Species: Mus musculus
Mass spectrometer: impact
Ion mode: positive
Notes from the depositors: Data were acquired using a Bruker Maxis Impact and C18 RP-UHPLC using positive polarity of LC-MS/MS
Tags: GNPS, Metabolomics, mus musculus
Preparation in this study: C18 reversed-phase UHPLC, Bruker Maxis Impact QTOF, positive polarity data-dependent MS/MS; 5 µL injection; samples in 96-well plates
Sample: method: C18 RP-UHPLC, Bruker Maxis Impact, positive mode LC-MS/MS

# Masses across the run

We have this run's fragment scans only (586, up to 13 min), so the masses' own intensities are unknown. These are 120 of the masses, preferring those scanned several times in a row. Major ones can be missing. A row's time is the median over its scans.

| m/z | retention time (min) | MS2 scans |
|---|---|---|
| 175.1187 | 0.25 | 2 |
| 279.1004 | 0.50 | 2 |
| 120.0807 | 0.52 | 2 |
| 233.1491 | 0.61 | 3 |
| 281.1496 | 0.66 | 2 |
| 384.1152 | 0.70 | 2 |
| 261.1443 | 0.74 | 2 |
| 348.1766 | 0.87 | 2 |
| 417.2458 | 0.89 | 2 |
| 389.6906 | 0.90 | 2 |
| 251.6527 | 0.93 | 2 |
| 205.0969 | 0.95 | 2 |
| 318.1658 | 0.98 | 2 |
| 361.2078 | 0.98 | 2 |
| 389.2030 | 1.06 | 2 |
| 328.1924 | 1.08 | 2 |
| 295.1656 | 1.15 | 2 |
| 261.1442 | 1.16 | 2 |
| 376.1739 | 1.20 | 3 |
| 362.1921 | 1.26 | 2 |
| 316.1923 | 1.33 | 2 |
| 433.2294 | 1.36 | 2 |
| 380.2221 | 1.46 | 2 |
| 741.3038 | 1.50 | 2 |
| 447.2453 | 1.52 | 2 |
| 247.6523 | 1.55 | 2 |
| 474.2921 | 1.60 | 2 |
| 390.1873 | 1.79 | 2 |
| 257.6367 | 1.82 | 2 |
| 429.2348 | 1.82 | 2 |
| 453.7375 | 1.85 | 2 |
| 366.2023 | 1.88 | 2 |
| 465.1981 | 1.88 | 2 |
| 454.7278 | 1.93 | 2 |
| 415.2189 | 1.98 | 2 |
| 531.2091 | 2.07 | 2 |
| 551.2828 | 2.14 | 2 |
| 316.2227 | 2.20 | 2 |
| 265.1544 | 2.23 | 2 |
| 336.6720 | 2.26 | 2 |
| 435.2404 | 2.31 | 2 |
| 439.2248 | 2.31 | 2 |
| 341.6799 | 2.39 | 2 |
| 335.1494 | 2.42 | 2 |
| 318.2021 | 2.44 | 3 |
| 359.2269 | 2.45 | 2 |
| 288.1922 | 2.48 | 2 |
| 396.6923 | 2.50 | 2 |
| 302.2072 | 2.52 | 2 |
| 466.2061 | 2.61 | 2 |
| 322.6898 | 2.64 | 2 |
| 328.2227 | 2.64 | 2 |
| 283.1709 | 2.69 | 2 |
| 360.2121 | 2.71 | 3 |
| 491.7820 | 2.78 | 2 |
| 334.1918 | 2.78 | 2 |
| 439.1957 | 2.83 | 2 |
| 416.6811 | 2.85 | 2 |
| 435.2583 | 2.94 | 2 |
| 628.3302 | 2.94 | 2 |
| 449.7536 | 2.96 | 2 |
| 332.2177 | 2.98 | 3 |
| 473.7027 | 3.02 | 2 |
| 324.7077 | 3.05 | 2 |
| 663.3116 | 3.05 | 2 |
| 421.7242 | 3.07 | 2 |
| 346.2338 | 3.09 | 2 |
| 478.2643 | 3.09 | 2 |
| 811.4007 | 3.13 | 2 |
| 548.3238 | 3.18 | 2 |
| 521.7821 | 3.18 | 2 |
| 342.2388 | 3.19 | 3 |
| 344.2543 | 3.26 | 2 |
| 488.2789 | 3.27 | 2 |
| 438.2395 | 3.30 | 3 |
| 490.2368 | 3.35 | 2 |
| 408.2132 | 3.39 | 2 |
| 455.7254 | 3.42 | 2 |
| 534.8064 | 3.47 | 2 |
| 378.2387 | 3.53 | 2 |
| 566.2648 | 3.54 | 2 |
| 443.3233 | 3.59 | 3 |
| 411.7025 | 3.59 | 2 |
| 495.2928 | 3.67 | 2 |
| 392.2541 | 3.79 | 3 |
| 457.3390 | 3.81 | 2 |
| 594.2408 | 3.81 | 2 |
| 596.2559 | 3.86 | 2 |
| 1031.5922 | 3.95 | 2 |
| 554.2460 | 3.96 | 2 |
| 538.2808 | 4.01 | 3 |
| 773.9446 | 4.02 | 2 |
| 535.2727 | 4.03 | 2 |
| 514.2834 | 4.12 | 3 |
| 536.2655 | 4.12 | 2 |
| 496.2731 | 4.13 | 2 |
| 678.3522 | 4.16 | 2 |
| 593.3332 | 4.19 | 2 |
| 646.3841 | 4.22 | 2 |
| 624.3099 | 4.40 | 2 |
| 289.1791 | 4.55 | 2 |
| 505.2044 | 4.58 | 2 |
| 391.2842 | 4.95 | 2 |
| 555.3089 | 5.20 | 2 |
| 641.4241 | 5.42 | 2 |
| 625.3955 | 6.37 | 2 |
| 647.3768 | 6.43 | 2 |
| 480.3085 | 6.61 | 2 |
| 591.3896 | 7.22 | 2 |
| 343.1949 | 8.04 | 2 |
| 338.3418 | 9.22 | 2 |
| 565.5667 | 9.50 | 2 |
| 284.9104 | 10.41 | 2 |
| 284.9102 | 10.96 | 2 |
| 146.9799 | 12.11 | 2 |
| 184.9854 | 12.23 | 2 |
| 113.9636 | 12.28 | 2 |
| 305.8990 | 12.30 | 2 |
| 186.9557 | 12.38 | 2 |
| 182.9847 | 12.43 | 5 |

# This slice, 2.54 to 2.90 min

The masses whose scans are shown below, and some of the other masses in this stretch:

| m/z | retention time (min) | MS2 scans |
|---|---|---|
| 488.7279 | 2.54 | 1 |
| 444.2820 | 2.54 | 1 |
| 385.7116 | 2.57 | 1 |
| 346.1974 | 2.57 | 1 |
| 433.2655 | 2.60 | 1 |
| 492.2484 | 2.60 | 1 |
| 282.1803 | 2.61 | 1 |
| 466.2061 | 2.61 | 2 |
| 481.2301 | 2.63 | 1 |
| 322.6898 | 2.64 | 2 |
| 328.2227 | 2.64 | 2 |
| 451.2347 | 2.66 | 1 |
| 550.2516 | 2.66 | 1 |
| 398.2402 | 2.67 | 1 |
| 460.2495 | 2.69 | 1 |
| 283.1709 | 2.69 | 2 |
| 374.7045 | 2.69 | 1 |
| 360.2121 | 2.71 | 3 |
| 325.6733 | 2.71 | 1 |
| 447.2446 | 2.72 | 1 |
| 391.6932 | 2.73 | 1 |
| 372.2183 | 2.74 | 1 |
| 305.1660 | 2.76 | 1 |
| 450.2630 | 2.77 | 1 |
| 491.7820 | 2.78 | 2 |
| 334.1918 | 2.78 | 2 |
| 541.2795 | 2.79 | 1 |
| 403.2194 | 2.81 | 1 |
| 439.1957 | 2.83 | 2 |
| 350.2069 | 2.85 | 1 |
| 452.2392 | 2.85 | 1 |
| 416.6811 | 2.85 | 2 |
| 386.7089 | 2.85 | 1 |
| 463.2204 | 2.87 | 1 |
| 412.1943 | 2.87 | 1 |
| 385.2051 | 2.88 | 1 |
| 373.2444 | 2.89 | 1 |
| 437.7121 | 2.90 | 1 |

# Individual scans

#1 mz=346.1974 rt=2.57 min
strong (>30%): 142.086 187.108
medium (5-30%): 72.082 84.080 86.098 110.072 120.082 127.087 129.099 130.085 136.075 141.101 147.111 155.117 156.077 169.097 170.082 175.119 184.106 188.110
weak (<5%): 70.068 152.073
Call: Likely formula C15H27N3O6 ([M+H]+, ion C15H28N3O6+). (p = 0.97).
Assigned peaks:
187.108 = C8H15N2O3+
170.082 = C8H12NO3+
169.097 = C8H13N2O2+
156.077 = C6H10N3O2+
155.117 = C8H15N2O+
142.086 = C7H12NO2+
141.101 = C7H13N2O+
130.085 = C6H12NO2+
127.087 = C6H11N2O+
84.080 = C5H10N+

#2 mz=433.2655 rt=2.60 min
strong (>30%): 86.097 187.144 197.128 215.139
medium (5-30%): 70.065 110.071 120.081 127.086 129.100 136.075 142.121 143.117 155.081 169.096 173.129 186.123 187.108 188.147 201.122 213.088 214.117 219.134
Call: Likely formula C19H36N4O7 ([M+H]+, ion C19H37N4O7+). (p = 0.90).
Assigned peaks:
219.134 = C9H19N2O4+
215.139 = C10H19N2O3+
214.117 = C9H16N3O3+
213.088 = C9H13N2O4+
197.128 = C10H17N2O2+
187.144 = C9H19N2O2+
187.108 = C8H15N2O3+
186.123 = C8H16N3O2+
173.129 = C8H17N2O2+
155.081 = C7H11N2O2+
143.117 = C7H15N2O+
127.086 = C6H11N2O+
110.071 = C5H8N3+
86.097 = C5H12N+
70.065 = C4H8N+

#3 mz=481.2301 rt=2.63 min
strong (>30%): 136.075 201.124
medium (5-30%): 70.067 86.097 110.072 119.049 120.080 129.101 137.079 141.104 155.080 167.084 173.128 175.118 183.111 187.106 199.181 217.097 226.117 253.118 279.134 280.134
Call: Likely formula C22H32N4O8 ([M+H]+, ion C22H33N4O8+). (p = 0.93). Likely class: Polypeptides.
Assigned peaks:
279.134 = C14H19N2O4+
253.118 = C12H17N2O4+
217.097 = C12H13N2O2+
201.124 = C9H17N2O3+
175.118 = C6H15N4O2+
173.128 = C8H17N2O2+
119.049 = C8H7O+
110.072 = C5H8N3+
86.097 = C5H12N+
Ranked candidates for C22H32N4O8 [M+H]+:
7% CC(C)CC(NC(=O)C(N)CC(=O)O)C(=O)NC(Cc1ccc(O)cc1)C(=O)NC(C)C(=O)O (in silico)
6% CCC(C)C(NC(=O)C(N)CC(=O)O)C(=O)NC(Cc1ccc(O)cc1)C(=O)NC(C)C(=O)O (in silico)
87% none of these

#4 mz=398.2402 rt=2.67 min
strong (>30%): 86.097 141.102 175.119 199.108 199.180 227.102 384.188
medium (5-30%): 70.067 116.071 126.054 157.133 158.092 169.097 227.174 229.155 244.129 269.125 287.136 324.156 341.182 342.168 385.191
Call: Fragments with one fitting formula: 141.102 C7H13N2O+, 116.071 C5H10NO2+, 86.097 C5H12N+. Often a marker: 86.097 (leucine or isoleucine immonium); isomers are possible. Candidate ion formulas, none certain: C18H32N5O5+ 0.09. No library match.

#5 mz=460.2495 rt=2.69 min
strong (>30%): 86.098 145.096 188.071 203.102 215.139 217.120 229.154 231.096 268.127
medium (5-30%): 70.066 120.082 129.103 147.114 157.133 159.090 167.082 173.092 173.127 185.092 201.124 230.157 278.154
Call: Formula: undetermined. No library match.

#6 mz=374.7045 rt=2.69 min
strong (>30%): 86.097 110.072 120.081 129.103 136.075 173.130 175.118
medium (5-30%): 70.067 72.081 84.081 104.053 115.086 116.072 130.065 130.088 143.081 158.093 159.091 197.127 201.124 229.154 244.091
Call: Fragments with one fitting formula: 143.081 C6H11N2O2+, 130.065 C9H8N+, 115.086 C5H11N2O+, 86.097 C5H12N+, 84.081 C5H10N+, 72.081 C4H10N+. Often a marker: 86.097 (leucine or isoleucine immonium), 84.081 (lysine or pipecolate immonium); isomers are possible. Formula: undetermined. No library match.

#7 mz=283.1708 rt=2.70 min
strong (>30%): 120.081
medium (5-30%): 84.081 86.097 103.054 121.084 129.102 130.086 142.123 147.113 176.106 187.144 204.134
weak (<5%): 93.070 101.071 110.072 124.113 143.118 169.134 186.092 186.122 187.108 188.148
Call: Fragments with one fitting formula: 103.054 C8H7+, 86.097 C5H12N+, 84.081 C5H10N+. Formula: undetermined. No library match.

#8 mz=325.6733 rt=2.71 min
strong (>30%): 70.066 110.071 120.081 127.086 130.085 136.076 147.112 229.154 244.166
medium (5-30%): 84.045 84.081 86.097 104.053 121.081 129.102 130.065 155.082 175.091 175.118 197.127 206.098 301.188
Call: Fragments with one fitting formula: 84.081 C5H10N+. Often a marker: 84.081 (lysine or pipecolate immonium); isomers are possible. Formula: undetermined. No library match.

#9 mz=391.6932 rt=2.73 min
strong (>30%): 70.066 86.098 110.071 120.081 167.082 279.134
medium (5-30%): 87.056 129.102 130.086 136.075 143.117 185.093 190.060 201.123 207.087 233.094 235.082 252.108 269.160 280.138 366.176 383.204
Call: Fragments with one fitting formula: 87.056 C3H7N2O+. Formula: undetermined. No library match.

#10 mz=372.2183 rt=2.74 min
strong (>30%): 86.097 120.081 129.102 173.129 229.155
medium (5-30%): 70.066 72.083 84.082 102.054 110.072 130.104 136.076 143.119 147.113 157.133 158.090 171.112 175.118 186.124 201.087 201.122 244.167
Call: Fragments with one fitting formula: 147.113 C6H15N2O2+, 86.097 C5H12N+. Often a marker: 86.097 (leucine or isoleucine immonium); isomers are possible. Formula: undetermined. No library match.

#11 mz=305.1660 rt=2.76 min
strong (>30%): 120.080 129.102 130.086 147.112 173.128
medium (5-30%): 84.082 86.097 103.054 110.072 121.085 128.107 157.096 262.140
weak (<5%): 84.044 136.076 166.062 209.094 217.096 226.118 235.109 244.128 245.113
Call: Fragments with one fitting formula: 147.112 C6H15N2O2+, 130.086 C6H12NO2+, 103.054 C8H7+. Formula: undetermined. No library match.

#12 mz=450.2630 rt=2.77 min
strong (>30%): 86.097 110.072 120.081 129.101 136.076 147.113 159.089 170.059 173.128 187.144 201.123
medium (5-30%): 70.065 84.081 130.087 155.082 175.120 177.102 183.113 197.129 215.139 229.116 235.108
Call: Fragments with one fitting formula: 130.087 C6H12NO2+, 86.097 C5H12N+, 84.081 C5H10N+, 70.065 C4H8N+. Often a marker: 86.097 (leucine or isoleucine immonium), 84.081 (lysine or pipecolate immonium), 70.065 (proline immonium); isomers are possible. Formula: undetermined. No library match.

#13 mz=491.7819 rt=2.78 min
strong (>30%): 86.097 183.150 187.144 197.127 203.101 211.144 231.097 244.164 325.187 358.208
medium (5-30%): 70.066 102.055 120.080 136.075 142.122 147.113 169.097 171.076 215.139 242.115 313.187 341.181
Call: Fragments with one fitting formula: 171.076 C7H11N2O3+, 169.097 C8H13N2O2+, 147.113 C6H15N2O2+, 102.055 C4H8NO2+, 86.097 C5H12N+, 70.066 C4H8N+. Often a marker: 86.097 (leucine or isoleucine immonium), 70.066 (proline immonium); isomers are possible. Formula: undetermined. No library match.

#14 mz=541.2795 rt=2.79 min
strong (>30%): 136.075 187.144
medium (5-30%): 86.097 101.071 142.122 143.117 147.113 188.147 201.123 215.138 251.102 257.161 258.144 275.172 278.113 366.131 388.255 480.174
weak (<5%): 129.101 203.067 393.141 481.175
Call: Fragments with one fitting formula: 147.113 C6H15N2O2+, 101.071 C4H9N2O+, 86.097 C5H12N+. Formula: undetermined. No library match.

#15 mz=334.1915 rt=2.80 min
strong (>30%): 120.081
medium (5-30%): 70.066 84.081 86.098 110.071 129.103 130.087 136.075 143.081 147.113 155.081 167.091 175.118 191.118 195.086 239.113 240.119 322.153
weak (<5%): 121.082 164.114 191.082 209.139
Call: Fragments with one fitting formula: 143.081 C6H11N2O2+, 130.087 C6H12NO2+, 110.071 C5H8N3+, 84.081 C5H10N+. Often a marker: 110.071 (histidine immonium); isomers are possible. Candidate ion formulas, none certain: C21H24N3O+ 0.08. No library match.

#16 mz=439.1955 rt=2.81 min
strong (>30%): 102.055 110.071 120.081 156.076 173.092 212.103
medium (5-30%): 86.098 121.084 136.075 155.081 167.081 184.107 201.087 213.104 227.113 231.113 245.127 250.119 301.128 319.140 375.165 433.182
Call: Fragments with one fitting formula: 173.092 C7H13N2O3+, 156.076 C6H10N3O2+, 155.081 C7H11N2O2+, 110.071 C5H8N3+, 102.055 C4H8NO2+. Often a marker: 110.071 (histidine immonium); isomers are possible. Formula: undetermined. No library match.

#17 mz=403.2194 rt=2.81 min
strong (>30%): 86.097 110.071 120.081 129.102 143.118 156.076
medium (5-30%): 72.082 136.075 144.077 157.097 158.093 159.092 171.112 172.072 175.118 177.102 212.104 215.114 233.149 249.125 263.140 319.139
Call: Fragments with one fitting formula: 159.092 C10H11N2+, 157.097 C7H13N2O2+, 156.076 C6H10N3O2+, 143.118 C7H15N2O+, 110.071 C5H8N3+, 86.097 C5H12N+. Often a marker: 159.092 (tryptophan immonium), 110.071 (histidine immonium), 86.097 (leucine or isoleucine immonium); isomers are possible. Candidate ion formulas, none certain: C17H31N4O7+ 0.08. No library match.

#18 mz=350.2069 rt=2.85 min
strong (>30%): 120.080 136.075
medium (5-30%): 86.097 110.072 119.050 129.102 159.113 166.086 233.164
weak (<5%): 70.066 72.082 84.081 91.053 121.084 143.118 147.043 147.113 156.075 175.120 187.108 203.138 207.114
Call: Likely formula C18H27N3O4 ([M+H]+, ion C18H28N3O4+). (p = 0.95).
Assigned peaks:
233.164 = C14H21N2O+
166.086 = C9H12NO2+
159.113 = C7H15N2O2+
143.118 = C7H15N2O+
119.050 = C8H7O+
110.072 = C5H8N3+
86.097 = C5H12N+
Ranked candidates for C18H27N3O4 [M+H]+:
14% Phe-Leu-Ala, CC(C)CC(NC(=O)C(N)Cc1ccccc1)C(=O)NC(C)C(=O)O
7% Phe-Ala-Ile, CCC(C)C(NC(=O)C(C)NC(=O)C(N)Cc1ccccc1)C(=O)O
6% Phe-Ile-Ala, CCC(C)C(NC(=O)C(N)Cc1ccccc1)C(=O)NC(C)C(=O)O
73% none of these

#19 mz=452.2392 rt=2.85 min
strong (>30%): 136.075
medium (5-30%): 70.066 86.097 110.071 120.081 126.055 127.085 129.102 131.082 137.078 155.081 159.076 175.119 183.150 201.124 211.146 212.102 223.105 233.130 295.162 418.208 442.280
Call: Tentative composition C20H35N3NaO7+. Another ion of the same compound would help confirm this. (p = 0.62).
Assigned peaks:
295.162 = C13H24N2NaO4+
223.105 = C9H16N2NaO3+
212.102 = C9H14N3O3+
201.124 = C9H17N2O3+
159.076 = C6H11N2O3+
155.081 = C7H11N2O2+
131.082 = C5H11N2O2+
127.085 = C4H12N2NaO+
126.055 = C6H8NO2+
110.071 = C5H8N3+
86.097 = C5H12N+
70.066 = C4H8N+

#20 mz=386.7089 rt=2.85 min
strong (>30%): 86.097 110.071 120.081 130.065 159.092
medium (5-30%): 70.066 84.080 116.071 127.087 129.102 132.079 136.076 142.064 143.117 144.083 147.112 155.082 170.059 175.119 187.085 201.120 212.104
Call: Fragments with one fitting formula: 159.092 C10H11N2+, 147.112 C6H15N2O2+, 142.064 C10H8N+, 130.065 C9H8N+, 127.087 C6H11N2O+, 116.071 C5H10NO2+, 110.071 C5H8N3+, 86.097 C5H12N+, 84.080 C5H10N+. Often a marker: 159.092 (tryptophan immonium), 130.065 (indole methylene), 110.071 (histidine immonium); isomers are possible. Formula: undetermined. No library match.

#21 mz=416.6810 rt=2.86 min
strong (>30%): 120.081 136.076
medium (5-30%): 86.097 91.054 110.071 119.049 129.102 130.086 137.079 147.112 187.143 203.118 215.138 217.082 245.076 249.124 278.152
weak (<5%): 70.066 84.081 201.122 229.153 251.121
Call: Fragments with one fitting formula: 147.112 C6H15N2O2+, 110.071 C5H8N3+, 91.054 C7H7+, 86.097 C5H12N+. Formula: undetermined. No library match.

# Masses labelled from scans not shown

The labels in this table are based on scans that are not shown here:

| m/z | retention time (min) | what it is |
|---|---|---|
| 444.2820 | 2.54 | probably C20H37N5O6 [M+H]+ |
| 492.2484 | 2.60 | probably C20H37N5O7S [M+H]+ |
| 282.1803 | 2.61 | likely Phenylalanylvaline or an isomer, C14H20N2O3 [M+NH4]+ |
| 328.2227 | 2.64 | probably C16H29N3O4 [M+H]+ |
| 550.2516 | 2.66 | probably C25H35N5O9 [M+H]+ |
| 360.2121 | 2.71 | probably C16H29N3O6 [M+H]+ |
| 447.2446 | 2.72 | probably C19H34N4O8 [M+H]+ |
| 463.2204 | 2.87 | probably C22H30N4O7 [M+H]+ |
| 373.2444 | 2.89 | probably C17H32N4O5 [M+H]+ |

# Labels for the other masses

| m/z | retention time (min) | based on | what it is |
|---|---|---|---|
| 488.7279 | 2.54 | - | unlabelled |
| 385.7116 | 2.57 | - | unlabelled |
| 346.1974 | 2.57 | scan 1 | probably C15H27N3O6 [M+H]+ |
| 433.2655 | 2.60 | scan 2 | probably C19H36N4O7 [M+H]+ |
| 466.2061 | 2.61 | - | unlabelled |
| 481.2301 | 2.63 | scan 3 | probably C22H32N4O8 [M+H]+ |
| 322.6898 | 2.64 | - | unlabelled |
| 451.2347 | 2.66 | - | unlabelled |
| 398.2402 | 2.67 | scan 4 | unlabelled |
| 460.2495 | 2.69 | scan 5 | unlabelled |
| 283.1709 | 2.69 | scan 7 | unlabelled |
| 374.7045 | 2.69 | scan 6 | unlabelled |
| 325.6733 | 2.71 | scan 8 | unlabelled |
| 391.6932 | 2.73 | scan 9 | unlabelled |
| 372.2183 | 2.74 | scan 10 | unlabelled |
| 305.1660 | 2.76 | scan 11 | unlabelled |
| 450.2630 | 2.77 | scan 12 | unlabelled |
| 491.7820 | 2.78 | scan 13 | unlabelled |
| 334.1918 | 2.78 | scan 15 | unlabelled |
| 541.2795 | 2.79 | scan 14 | unlabelled |
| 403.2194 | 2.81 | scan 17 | unlabelled |
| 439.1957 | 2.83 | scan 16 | unlabelled |
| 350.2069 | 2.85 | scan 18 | probably C18H27N3O4 [M+H]+ |
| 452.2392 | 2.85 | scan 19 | tentatively C20H35N3NaO7+ |
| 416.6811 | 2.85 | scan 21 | unlabelled |
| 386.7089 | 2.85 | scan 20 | unlabelled |
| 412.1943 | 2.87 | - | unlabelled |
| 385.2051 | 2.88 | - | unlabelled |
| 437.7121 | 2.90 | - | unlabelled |